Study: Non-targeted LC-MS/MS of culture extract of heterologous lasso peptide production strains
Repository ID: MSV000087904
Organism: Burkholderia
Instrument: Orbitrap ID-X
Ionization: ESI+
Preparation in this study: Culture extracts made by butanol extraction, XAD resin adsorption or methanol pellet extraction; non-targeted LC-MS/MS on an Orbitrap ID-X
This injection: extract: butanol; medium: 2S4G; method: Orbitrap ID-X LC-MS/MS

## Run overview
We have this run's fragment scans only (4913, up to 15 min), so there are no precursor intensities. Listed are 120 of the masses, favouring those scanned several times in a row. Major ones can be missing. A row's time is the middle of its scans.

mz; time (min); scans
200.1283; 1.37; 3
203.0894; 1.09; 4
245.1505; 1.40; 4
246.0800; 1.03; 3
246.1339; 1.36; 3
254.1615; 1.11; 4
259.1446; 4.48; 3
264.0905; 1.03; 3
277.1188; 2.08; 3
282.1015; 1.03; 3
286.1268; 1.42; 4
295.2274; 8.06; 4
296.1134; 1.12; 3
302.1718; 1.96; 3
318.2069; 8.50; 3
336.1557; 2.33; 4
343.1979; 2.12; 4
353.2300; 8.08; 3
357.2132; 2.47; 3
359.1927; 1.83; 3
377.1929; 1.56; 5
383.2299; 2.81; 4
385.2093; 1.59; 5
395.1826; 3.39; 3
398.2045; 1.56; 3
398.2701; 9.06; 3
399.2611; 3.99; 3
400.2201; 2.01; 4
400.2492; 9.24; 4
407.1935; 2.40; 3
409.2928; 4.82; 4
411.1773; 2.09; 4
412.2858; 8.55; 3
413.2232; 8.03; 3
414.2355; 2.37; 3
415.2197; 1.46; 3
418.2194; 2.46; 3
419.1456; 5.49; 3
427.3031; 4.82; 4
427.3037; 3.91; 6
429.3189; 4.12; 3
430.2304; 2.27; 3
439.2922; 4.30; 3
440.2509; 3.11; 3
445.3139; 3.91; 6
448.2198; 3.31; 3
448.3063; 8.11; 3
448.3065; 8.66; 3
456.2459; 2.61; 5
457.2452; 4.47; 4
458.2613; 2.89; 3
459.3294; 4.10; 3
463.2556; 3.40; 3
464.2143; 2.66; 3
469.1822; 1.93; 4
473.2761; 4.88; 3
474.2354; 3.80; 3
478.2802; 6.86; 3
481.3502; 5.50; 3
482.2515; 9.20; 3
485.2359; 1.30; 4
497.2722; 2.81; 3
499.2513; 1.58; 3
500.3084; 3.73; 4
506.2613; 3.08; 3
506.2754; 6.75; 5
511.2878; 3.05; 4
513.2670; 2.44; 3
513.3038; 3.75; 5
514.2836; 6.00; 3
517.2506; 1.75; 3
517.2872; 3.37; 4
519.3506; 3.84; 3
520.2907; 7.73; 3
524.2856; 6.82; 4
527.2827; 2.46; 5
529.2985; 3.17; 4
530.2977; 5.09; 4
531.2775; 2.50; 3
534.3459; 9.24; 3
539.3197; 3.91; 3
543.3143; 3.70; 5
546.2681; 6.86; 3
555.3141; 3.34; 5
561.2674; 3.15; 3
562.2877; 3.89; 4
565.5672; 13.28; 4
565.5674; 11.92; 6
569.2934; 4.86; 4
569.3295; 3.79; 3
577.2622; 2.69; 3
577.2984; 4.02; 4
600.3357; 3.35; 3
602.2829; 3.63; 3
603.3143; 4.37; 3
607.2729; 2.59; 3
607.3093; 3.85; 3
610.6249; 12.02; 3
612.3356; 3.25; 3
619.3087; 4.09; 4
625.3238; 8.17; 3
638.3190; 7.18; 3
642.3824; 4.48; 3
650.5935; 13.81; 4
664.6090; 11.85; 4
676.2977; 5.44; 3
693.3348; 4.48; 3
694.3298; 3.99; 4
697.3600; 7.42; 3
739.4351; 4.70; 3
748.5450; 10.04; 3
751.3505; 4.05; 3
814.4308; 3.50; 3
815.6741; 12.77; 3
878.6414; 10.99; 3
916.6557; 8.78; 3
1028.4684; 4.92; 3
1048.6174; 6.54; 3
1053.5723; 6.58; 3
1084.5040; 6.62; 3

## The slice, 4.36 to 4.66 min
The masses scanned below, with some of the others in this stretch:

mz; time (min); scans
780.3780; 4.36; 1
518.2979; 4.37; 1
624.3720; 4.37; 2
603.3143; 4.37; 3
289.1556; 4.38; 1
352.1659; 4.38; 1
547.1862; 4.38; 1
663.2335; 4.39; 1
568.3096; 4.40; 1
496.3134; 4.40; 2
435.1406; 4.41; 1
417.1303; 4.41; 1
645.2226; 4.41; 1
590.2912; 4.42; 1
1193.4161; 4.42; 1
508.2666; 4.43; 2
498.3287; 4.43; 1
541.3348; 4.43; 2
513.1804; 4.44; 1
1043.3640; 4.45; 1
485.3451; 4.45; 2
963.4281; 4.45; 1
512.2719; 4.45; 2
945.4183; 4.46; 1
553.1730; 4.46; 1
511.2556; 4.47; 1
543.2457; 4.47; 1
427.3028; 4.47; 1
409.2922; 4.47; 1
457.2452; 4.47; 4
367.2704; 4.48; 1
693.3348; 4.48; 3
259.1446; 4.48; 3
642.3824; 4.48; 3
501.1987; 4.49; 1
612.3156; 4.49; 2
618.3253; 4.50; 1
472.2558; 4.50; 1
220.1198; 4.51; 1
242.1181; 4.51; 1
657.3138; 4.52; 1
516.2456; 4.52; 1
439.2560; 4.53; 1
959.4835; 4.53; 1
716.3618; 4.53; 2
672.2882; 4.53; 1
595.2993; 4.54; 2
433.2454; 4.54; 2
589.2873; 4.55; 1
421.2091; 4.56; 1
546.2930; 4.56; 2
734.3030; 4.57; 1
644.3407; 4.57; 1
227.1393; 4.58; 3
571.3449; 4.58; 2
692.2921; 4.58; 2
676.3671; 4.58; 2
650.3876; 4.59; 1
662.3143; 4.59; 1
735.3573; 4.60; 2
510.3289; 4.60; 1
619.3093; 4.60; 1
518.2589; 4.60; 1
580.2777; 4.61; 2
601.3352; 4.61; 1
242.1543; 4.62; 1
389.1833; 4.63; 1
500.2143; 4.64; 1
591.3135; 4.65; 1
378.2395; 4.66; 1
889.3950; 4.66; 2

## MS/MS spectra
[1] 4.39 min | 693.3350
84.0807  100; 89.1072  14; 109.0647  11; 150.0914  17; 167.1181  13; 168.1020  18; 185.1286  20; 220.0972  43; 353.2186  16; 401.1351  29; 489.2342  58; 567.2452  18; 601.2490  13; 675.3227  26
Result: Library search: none. Candidate ion formulas, none certain: C39H47F2N2O7+ 0.87; C36H50N2NaO10+ 0.08. If right, neutral C39H46F2N2O7, [M+H]+. Under C39H47F2N2O7+: fragment formulas: 675.3227 C39H45F2N2O6+, 489.2342 C30H31F2N2O2+, 185.1286 C9H17N2O2+, 168.1020 C9H14NO2+, 167.1181 C9H15N2O+, 150.0914 C9H12NO+, 109.0647 C7H9O+, 89.1072 C4H13N2+, 84.0807 C5H10N+. Losses from the precursor: H2O to 675.3227.

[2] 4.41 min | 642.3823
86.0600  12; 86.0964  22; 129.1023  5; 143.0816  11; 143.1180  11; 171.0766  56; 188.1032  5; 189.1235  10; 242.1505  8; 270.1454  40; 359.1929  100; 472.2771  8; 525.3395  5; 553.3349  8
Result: C29H52N7O9+; most likely C29H51N7O9 as [M+H]+. No structure assigned. (p = 0.83).
Fragment ions: 553.3349 C26H45N6O7+; 525.3395 C25H45N6O6+; 472.2771 C21H38N5O7+; 359.1929 C15H27N4O6+; 242.1505 C11H20N3O3+; 189.1235 C8H17N2O3+; 188.1032 C7H14N3O3+; 171.0766 C7H11N2O3+; 143.1180 C7H15N2O+; 143.0816 C6H11N2O2+; 129.1023 C6H13N2O+; 86.0964 C5H12N+; 86.0600 C4H8NO+

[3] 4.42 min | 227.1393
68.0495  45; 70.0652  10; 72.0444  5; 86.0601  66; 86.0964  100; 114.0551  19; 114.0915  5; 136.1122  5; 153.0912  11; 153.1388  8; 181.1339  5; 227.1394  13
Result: C11H18N2O3, [M+H]+: cyclo(L-Leu-L-4-Hyp) or an isomer (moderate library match). O=C1C(CC(C)C)NC(=O)C2CC(O)CN12.
Fragment ions: 227.1394 C11H19N2O3+ precursor; 181.1339 C10H17N2O+; 153.1388 C9H17N2+; 136.1122 C9H14N+; 114.0915 C6H12NO+; 114.0551 C5H8NO2+; 86.0964 C5H12N+; 86.0601 C4H8NO+; 72.0444 C3H6NO+; 70.0652 C4H8N+; 68.0495 C4H6N+

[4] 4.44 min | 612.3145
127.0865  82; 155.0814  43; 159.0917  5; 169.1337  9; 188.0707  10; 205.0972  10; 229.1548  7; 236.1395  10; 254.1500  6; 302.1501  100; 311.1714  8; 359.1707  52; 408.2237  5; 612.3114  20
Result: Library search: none. Candidate ion formulas, none certain: C29H46N3O11+ 0.25. Fragments with one fitting formula: 169.1337 C9H17N2O+, 159.0917 C10H11N2+, 155.0814 C7H11N2O2+, 127.0865 C6H11N2O+.

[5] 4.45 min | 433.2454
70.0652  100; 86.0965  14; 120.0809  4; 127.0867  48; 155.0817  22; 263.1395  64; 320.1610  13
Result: C22H33N4O5+; most likely C22H32N4O5 as [M+H]+. No structure assigned. (p = 0.99).
Fragment ions: 320.1610 C16H22N3O4+; 263.1395 C14H19N2O3+; 155.0817 C7H11N2O2+; 127.0867 C6H11N2O+; 120.0809 C8H10N+; 86.0965 C5H12N+; 70.0652 C4H8N+

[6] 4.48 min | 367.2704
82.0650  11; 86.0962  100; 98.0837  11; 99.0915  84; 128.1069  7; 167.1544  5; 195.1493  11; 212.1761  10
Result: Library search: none. Candidate ion formulas, none certain: C19H35N4O3+ 0.75. If right, neutral C19H34N4O3, [M+H]+. Under C19H35N4O3+: fragment formulas: 212.1761 C11H22N3O+, 195.1493 C11H19N2O+, 167.1544 C10H19N2+, 128.1069 C7H14NO+, 99.0915 C5H11N2+, 86.0962 C5H12N+, 82.0650 C5H8N+.

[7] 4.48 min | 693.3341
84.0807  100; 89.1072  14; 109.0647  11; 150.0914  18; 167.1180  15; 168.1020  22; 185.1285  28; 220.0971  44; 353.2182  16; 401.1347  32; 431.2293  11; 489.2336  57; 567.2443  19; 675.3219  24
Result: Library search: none. No formula scored well. Losses from the precursor: H2O to 675.3219. Fragments with one fitting formula: 167.1180 C9H15N2O+, 150.0914 C9H12NO+, 109.0647 C7H9O+, 89.1072 C4H13N2+, 84.0807 C5H10N+. Possible markers: 84.0807 (lysine or pipecolate immonium).

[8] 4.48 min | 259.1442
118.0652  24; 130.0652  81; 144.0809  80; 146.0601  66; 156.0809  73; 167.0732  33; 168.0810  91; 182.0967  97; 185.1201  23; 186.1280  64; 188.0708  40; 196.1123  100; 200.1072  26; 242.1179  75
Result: C15H19N2O2+; most likely C15H18N2O2 as [M+H]+. No structure assigned. (p = 0.97).
Fragment ions: 242.1179 C15H16NO2+; 200.1072 C13H14NO+; 196.1123 C14H14N+; 188.0708 C11H10NO2+; 186.1280 C13H16N+; 185.1201 C13H15N+•; 182.0967 C13H12N+; 168.0810 C12H10N+; 167.0732 C12H9N+•; 156.0809 C11H10N+; 146.0601 C9H8NO+; 144.0809 C10H10N+; 130.0652 C9H8N+; 118.0652 C8H8N+
Possible structures for C15H18N2O2 [M+H]+ (probability): CCCC1NC(C(=O)O)Cc2c1[nH]c1ccccc21 0.29; CCC1(C)NC(C(=O)O)Cc2c1[nH]c1ccccc21 0.09; CC(C)C1NC(C(=O)O)Cc2c1[nH]c1ccccc21 0.05; not listed 0.57

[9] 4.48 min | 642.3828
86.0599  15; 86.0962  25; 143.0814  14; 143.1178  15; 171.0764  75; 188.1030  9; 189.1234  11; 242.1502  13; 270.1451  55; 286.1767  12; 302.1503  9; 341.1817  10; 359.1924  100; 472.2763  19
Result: C29H52N7O9+; most likely C29H51N7O9 as [M+H]+. No structure assigned. (p = 0.83).
Fragment ions: 472.2763 C21H38N5O7+; 359.1924 C15H27N4O6+; 302.1503 C16H20N3O3+; 270.1451 C12H20N3O4+; 242.1502 C11H20N3O3+; 189.1234 C8H17N2O3+; 188.1030 C7H14N3O3+; 171.0764 C7H11N2O3+; 143.1178 C7H15N2O+; 143.0814 C6H11N2O2+; 86.0962 C5H12N+; 86.0599 C4H8NO+

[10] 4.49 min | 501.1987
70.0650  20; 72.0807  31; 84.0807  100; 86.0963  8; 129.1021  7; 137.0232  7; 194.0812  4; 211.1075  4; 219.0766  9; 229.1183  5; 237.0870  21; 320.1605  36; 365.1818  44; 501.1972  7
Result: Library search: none. Candidate ion formulas, none certain: C24H29N4O8+ 0.24. Fragments with one fitting formula: 129.1021 C6H13N2O+, 86.0963 C5H12N+, 84.0807 C5H10N+, 72.0807 C4H10N+, 70.0650 C4H8N+. Possible markers: 84.0807 (lysine or pipecolate immonium), 70.0650 (proline immonium).

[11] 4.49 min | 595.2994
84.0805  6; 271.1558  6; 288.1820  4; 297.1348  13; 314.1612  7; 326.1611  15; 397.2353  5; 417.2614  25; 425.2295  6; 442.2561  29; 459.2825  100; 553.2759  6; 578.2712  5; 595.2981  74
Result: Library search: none. No formula scored well. Fragments with one fitting formula: 84.0805 C5H10N+.

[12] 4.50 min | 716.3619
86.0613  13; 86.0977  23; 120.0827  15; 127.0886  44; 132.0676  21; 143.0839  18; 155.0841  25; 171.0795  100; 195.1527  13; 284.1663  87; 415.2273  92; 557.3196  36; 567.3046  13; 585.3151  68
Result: C34H50N7O10+; most likely C34H49N7O10 as [M+H]+. No structure assigned. A better scan would help confirm this. (p = 0.91).
Fragment ions: 171.0795 C10H9N3+•; 132.0676 C8H8N2+•

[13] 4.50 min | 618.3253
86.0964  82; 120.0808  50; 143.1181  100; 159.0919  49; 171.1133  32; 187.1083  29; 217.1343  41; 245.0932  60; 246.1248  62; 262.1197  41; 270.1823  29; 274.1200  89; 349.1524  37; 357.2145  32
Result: C29H44N7O8+; most likely C29H43N7O8 as [M+H]+. No structure assigned. (p = 0.99).
Fragment ions: 274.1200 C16H18O4+•; 262.1197 C13H16N3O3+; 217.1343 C13H17N2O+; 187.1083 C8H15N2O3+; 171.1133 C8H15N2O2+; 159.0919 C10H11N2+; 143.1181 C7H15N2O+; 120.0808 C8H10N+; 86.0964 C5H12N+

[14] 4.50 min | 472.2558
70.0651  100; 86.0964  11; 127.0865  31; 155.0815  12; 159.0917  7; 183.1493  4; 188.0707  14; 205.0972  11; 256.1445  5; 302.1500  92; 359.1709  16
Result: C24H34N5O5+; most likely C24H33N5O5 as [M+H]+. No structure assigned. (p = 1.00).
Fragment ions: 359.1709 C18H23N4O4+; 302.1500 C16H20N3O3+; 256.1445 C15H18N3O+; 205.0972 C11H13N2O2+; 188.0707 C11H10NO2+; 183.1493 C10H19N2O+; 159.0917 C10H11N2+; 155.0815 C7H11N2O2+; 127.0865 C6H11N2O+; 86.0964 C5H12N+; 70.0651 C4H8N+
Possible structures for C24H33N5O5 [M+H]+ (probability): CC(C)CC(N)C(=O)NCC(=O)N1CCCC1C(=O)NC(Cc1c[nH]c2ccccc12)C(=O)O (in silico) 0.17; CCC(C)C(N)C(=O)NCC(=O)N1CCCC1C(=O)NC(Cc1c[nH]c2ccccc12)C(=O)O (in silico) 0.03; not listed 0.80

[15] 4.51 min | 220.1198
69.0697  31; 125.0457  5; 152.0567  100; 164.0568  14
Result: The ion is C10H14N5O+. (p = 1.00).
Fragment ions: 164.0568 C6H6N5O+; 152.0567 C5H6N5O+; 125.0457 C4H5N4O+; 69.0697 C5H9+

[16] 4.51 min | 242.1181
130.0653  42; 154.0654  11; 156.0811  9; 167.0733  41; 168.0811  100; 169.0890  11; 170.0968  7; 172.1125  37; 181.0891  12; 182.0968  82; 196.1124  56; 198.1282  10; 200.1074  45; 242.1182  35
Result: Elutes with scan 8, and the two masses fit one molecule, C15H18N2O2, as [M+H]+ there and [M+H-NH3]+ here. The ion is then C15H16NO2+.
Fragment ions: 242.1182 C15H16NO2+ precursor; 200.1074 C13H14NO+; 198.1282 C14H16N+; 196.1124 C14H14N+; 182.0968 C13H12N+; 181.0891 C13H11N+•; 172.1125 C12H14N+; 170.0968 C12H12N+; 169.0890 C12H11N+•; 168.0811 C12H10N+; 167.0733 C12H9N+•; 156.0811 C11H10N+; 154.0654 C11H8N+; 130.0653 C9H8N+

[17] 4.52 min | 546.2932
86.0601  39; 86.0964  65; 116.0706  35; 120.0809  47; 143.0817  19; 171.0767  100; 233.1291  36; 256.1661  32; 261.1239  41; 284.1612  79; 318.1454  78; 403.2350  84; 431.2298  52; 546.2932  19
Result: C27H40N5O7+; most likely C27H39N5O7 as [M+H]+. No structure assigned. (p = 1.00).
Fragment ions: 546.2932 C27H40N5O7+ precursor; 431.2298 C22H31N4O5+; 403.2350 C21H31N4O4+; 318.1454 C16H20N3O4+; 284.1612 C13H22N3O4+; 261.1239 C14H17N2O3+; 256.1661 C12H22N3O3+; 233.1291 C13H17N2O2+; 171.0767 C7H11N2O3+; 143.0817 C6H11N2O2+; 120.0809 C8H10N+; 116.0706 C5H10NO2+; 86.0964 C5H12N+; 86.0601 C4H8NO+

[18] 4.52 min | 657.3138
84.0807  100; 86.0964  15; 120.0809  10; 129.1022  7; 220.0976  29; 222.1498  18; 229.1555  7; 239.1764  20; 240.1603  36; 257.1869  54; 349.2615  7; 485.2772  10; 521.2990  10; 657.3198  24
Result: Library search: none. Candidate ion formulas, none certain: C33H45N4O10+ 0.16. Fragments with one fitting formula: 129.1022 C6H13N2O+, 120.0809 C8H10N+, 86.0964 C5H12N+, 84.0807 C5H10N+. Possible markers: 86.0964 (leucine or isoleucine immonium), 84.0807 (lysine or pipecolate immonium).

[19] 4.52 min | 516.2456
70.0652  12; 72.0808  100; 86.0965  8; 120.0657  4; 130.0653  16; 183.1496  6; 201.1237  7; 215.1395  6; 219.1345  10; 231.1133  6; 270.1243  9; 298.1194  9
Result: Ion formula probably C25H34N5O7+. (p = 0.57).
Fragment ions: 298.1194 C16H16N3O3+; 270.1243 C15H16N3O2+; 231.1133 C13H15N2O2+; 219.1345 C9H19N2O4+; 215.1395 C10H19N2O3+; 201.1237 C9H17N2O3+; 183.1496 C10H19N2O+; 130.0653 C9H8N+; 120.0657 C4H10NO3+; 86.0965 C5H12N+; 72.0808 C4H10N+; 70.0652 C4H8N+

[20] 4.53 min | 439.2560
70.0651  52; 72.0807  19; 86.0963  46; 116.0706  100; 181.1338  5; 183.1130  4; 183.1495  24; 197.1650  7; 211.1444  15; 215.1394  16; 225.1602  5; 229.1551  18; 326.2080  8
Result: C21H35N4O6+; most likely C21H34N4O6 as [M+H]+. No structure assigned. (p = 0.92).
Fragment ions: 326.2080 C16H28N3O4+; 229.1551 C11H21N2O3+; 225.1602 C12H21N2O2+; 215.1394 C10H19N2O3+; 211.1444 C11H19N2O2+; 197.1650 C11H21N2O+; 183.1495 C10H19N2O+; 183.1130 C9H15N2O2+; 181.1338 C10H17N2O+; 116.0706 C5H10NO2+; 86.0963 C5H12N+; 72.0807 C4H10N+; 70.0651 C4H8N+

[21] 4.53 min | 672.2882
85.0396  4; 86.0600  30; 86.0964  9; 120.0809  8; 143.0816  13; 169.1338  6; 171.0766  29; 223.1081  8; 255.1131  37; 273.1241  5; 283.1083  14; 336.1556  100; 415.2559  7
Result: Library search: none. No formula scored well. Fragments with one fitting formula: 171.0766 C7H11N2O3+, 169.1338 C9H17N2O+, 143.0816 C6H11N2O2+, 120.0809 C8H10N+, 86.0964 C5H12N+, 86.0600 C4H8NO+.

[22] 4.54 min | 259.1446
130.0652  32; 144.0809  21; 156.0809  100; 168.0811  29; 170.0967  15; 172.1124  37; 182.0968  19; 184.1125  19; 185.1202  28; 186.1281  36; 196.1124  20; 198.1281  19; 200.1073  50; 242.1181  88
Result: The ion is C15H19N2O2+. (p = 1.00).
Fragment ions: 242.1181 C15H16NO2+; 200.1073 C13H14NO+; 198.1281 C14H16N+; 196.1124 C14H14N+; 186.1281 C13H16N+; 185.1202 C13H15N+•; 184.1125 C13H14N+; 182.0968 C13H12N+; 172.1124 C12H14N+; 170.0967 C12H12N+; 168.0811 C12H10N+; 156.0809 C11H10N+; 144.0809 C10H10N+; 130.0652 C9H8N+

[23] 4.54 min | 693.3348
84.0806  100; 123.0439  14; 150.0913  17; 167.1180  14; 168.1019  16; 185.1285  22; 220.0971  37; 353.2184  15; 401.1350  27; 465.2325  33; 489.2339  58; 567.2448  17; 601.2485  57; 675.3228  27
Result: C39H47F2N2O7+ fits the precursor's mass; [M+H]+ of C39H46F2N2O7. Structure not assigned.
Fragment ions: 675.3228 C39H45F2N2O6+; 601.2485 C35H36FNO7+•; 567.2448 C32H35F2NO6+•; 489.2339 C30H31F2N2O2+; 353.2184 C19H31NO5+•; 185.1285 C9H17N2O2+; 168.1019 C9H14NO2+; 167.1180 C9H15N2O+; 150.0913 C9H12NO+; 123.0439 C7H7O2+; 84.0806 C5H10N+

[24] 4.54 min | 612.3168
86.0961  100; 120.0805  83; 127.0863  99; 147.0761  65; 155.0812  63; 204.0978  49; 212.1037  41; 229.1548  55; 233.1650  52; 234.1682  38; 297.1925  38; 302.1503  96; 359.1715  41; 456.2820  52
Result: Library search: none. No formula scored well. Fragments with one fitting formula: 147.0761 C5H11N2O3+, 120.0805 C8H10N+, 86.0961 C5H12N+. Possible markers: 120.0805 (phenylalanine immonium), 86.0961 (leucine or isoleucine immonium).

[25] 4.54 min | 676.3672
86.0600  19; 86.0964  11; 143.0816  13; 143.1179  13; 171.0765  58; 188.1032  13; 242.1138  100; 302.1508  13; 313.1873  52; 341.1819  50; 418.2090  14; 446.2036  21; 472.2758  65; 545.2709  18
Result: C32H50N7O9+; most likely C32H49N7O9 as [M+H]+. No structure assigned. (p = 0.99).
Fragment ions: 545.2709 C26H37N6O7+; 472.2758 C21H38N5O7+; 446.2036 C21H28N5O6+; 313.1873 C14H25N4O4+; 302.1508 C16H20N3O3+; 242.1138 C10H16N3O4+; 188.1032 C7H14N3O3+; 171.0765 C7H11N2O3+; 143.1179 C7H15N2O+; 143.0816 C6H11N2O2+; 86.0964 C5H12N+; 86.0600 C4H8NO+

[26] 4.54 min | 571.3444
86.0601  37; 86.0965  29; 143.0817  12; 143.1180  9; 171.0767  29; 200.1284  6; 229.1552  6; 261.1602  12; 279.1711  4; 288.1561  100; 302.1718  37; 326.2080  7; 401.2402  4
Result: C26H47N6O8+; most likely C26H46N6O8 as [M+H]+. No structure assigned. (p = 0.95).
Fragment ions: 401.2402 C18H33N4O6+; 326.2080 C16H28N3O4+; 302.1718 C13H24N3O5+; 288.1561 C12H22N3O5+; 279.1711 C15H23N2O3+; 261.1602 C15H21N2O2+; 229.1552 C11H21N2O3+; 200.1284 C10H18NO3+; 171.0767 C7H11N2O3+; 143.1180 C7H15N2O+; 143.0817 C6H11N2O2+; 86.0965 C5H12N+; 86.0601 C4H8NO+

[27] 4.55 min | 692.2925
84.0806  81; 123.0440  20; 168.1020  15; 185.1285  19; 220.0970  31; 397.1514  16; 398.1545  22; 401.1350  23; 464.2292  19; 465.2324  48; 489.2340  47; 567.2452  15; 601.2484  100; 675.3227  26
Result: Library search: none. No formula scored well. Fragments with one fitting formula: 123.0440 C7H7O2+, 84.0806 C5H10N+. Possible markers: 84.0806 (lysine or pipecolate immonium).

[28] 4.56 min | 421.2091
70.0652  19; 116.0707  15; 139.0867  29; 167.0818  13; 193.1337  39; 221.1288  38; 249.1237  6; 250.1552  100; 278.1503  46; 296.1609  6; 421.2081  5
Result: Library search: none. Candidate ion formulas, none certain: C20H29N4O6+ 0.42. Fragments with one fitting formula: 167.0818 C8H11N2O2+, 139.0867 C7H11N2O+, 116.0707 C5H10NO2+, 70.0652 C4H8N+. Possible markers: 70.0652 (proline immonium).

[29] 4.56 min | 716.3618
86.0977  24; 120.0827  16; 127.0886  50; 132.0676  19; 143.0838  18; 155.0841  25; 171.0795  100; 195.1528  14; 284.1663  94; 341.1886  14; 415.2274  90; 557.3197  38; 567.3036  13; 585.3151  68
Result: C34H50N7O10+; most likely C34H49N7O10 as [M+H]+. No structure assigned. A better scan would help confirm this. (p = 0.91).
Fragment ions: 567.3036 C27H43N4O9+; 341.1886 C23H23N3+•; 171.0795 C10H9N3+•; 132.0676 C8H8N2+•

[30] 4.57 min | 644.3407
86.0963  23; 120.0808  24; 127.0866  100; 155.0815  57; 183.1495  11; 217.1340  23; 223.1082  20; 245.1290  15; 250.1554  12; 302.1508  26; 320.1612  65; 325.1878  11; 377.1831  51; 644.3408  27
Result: The ion is C31H46N7O8+. Another ion of the same compound would help confirm this. (p = 0.93).
Fragment ions: 644.3408 C31H46N7O8+ precursor; 377.1831 C18H25N4O5+; 325.1878 C15H25N4O4+; 302.1508 C16H20N3O3+; 250.1554 C13H20N3O2+; 245.1290 C14H17N2O2+; 223.1082 C11H15N2O3+; 217.1340 C13H17N2O+; 183.1495 C10H19N2O+; 155.0815 C7H11N2O2+; 127.0866 C6H11N2O+; 120.0808 C8H10N+; 86.0963 C5H12N+

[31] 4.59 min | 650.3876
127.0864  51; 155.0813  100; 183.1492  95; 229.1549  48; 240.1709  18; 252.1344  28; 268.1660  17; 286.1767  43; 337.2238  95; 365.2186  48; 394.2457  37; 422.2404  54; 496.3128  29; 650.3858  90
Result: C31H52N7O8+; most likely C31H51N7O8 as [M+H]+. No structure assigned. (p = 0.99).
Fragment ions: 650.3858 C31H52N7O8+ precursor; 496.3128 C24H42N5O6+; 422.2404 C20H32N5O5+; 394.2457 C19H32N5O4+; 337.2238 C17H29N4O3+; 268.1660 C13H22N3O3+; 252.1344 C12H18N3O3+; 240.1709 C12H22N3O2+; 229.1549 C11H21N2O3+; 183.1492 C10H19N2O+; 155.0813 C7H11N2O2+; 127.0864 C6H11N2O+

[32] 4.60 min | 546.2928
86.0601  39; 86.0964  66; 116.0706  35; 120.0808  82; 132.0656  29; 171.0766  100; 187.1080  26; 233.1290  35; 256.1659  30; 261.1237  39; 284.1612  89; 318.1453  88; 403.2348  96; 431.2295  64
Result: C27H40N5O7+; most likely C27H39N5O7 as [M+H]+. No structure assigned. (p = 1.00).
Fragment ions: 431.2295 C22H31N4O5+; 403.2348 C21H31N4O4+; 318.1453 C16H20N3O4+; 284.1612 C13H22N3O4+; 261.1237 C14H17N2O3+; 256.1659 C12H22N3O3+; 233.1290 C13H17N2O2+; 187.1080 C8H15N2O3+; 171.0766 C7H11N2O3+; 132.0656 C5H10NO3+; 120.0808 C8H10N+; 116.0706 C5H10NO2+; 86.0964 C5H12N+; 86.0601 C4H8NO+

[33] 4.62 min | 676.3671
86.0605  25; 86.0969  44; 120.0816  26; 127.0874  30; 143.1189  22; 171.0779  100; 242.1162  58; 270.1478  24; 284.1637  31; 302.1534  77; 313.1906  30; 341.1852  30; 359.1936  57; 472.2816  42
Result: C32H50N7O9+; most likely C32H49N7O9 as [M+H]+. No structure assigned. (p = 0.95).
Fragment ions: 472.2816 C26H38N3O5+; 359.1936 C15H27N4O6+; 341.1852 C20H25N2O3+; 313.1906 C19H25N2O2+; 302.1534 C21H20NO+; 284.1637 C18H22NO2+; 270.1478 C15H18N4O+•; 242.1162 C13H14N4O+•; 143.1189 C7H15N2O+; 127.0874 C6H11N2O+; 120.0816 C8H10N+; 86.0969 C5H12N+; 86.0605 C4H8NO+

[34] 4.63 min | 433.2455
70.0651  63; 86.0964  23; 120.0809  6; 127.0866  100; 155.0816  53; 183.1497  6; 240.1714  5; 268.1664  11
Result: C22H33N4O5+; most likely C22H32N4O5 as [M+H]+. No structure assigned. (p = 1.00). Likely class: Polypeptides.
Fragment ions: 268.1664 C13H22N3O3+; 240.1714 C12H22N3O2+; 183.1497 C10H19N2O+; 155.0816 C7H11N2O2+; 127.0866 C6H11N2O+; 120.0809 C8H10N+; 86.0964 C5H12N+; 70.0651 C4H8N+

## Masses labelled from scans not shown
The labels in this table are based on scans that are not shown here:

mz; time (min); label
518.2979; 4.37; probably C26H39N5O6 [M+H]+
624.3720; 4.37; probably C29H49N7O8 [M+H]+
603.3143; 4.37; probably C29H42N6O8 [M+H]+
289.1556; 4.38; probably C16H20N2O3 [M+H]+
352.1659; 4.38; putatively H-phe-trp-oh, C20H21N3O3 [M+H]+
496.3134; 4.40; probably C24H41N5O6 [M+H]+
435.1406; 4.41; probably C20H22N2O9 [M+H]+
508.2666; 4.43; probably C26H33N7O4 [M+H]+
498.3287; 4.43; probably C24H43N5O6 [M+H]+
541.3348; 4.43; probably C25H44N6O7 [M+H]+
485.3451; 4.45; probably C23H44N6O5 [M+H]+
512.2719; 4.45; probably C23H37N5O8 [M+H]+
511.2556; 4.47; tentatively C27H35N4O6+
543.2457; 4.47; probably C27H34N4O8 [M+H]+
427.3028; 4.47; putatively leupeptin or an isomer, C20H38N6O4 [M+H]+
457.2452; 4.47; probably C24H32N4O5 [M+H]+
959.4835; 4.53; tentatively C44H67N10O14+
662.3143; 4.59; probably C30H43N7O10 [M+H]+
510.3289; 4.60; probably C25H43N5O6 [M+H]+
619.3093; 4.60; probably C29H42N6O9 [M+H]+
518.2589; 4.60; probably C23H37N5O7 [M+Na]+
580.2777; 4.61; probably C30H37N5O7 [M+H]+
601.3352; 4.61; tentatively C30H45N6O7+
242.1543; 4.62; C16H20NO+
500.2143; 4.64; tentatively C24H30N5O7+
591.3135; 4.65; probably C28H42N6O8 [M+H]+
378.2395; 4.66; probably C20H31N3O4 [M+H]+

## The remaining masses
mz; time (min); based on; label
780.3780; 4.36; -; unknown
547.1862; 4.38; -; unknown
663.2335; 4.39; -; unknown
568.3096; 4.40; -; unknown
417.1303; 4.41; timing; probably [M+H-H2O]+ of the molecule that gives 435.1406 (C20H22N2O9)
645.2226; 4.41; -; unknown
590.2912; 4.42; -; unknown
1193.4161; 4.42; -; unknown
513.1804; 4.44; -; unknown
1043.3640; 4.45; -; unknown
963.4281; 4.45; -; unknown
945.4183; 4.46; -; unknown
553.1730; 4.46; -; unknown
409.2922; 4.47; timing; probably [M+H-H2O]+ of the molecule that gives 427.3028 (putatively leupeptin or an isomer)
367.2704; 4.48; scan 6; unknown
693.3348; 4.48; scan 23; probably C39H46F2N2O7 [M+H]+
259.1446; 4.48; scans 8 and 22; probably C15H18N2O2 [M+H]+
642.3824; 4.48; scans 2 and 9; probably C29H51N7O9 [M+H]+
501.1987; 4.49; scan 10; unknown
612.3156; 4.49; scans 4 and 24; unknown
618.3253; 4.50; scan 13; probably C29H43N7O8 [M+H]+
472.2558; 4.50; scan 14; probably C24H33N5O5 [M+H]+
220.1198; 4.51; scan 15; C10H14N5O+
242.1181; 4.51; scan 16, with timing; probably [M+H-NH3]+ of the molecule that gives 259.1446 (C15H18N2O2)
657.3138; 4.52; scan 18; unknown
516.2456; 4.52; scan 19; tentatively C25H34N5O7+
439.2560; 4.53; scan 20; probably C21H34N4O6 [M+H]+
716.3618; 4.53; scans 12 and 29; probably C34H49N7O10 [M+H]+
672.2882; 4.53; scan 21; unknown
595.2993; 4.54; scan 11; unknown
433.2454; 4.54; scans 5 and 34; probably C22H32N4O5 [M+H]+
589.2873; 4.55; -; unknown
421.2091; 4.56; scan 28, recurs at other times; unknown (perhaps background, or a peak's tail)
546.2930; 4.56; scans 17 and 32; probably C27H39N5O7 [M+H]+
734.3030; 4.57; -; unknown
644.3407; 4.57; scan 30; probably C31H46N7O8+
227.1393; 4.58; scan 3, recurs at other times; tentatively cyclo(L-Leu-L-4-Hyp) or an isomer, C11H18N2O3 [M+H]+ (perhaps background, or a peak's tail)
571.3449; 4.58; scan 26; probably C26H46N6O8 [M+H]+
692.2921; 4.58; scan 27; unknown
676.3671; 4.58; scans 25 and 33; probably C32H49N7O9 [M+H]+
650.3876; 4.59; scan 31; probably C31H51N7O8 [M+H]+
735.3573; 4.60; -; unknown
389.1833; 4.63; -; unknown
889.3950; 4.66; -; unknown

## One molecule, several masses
- At 4.41 min, 2 masses probably come from one molecule, C20H22N2O9: 435.1406 [M+H]+ and 417.1303 [M+H-H2O]+.
- At 4.47 min, 2 masses probably come from one molecule, putatively leupeptin or an isomer (C20H38N6O4): 427.3028 [M+H]+ and 409.2922 [M+H-H2O]+.
- At 4.48 min, 2 masses probably come from one molecule, C15H18N2O2: 259.1446 [M+H]+ and 242.1181 [M+H-NH3]+.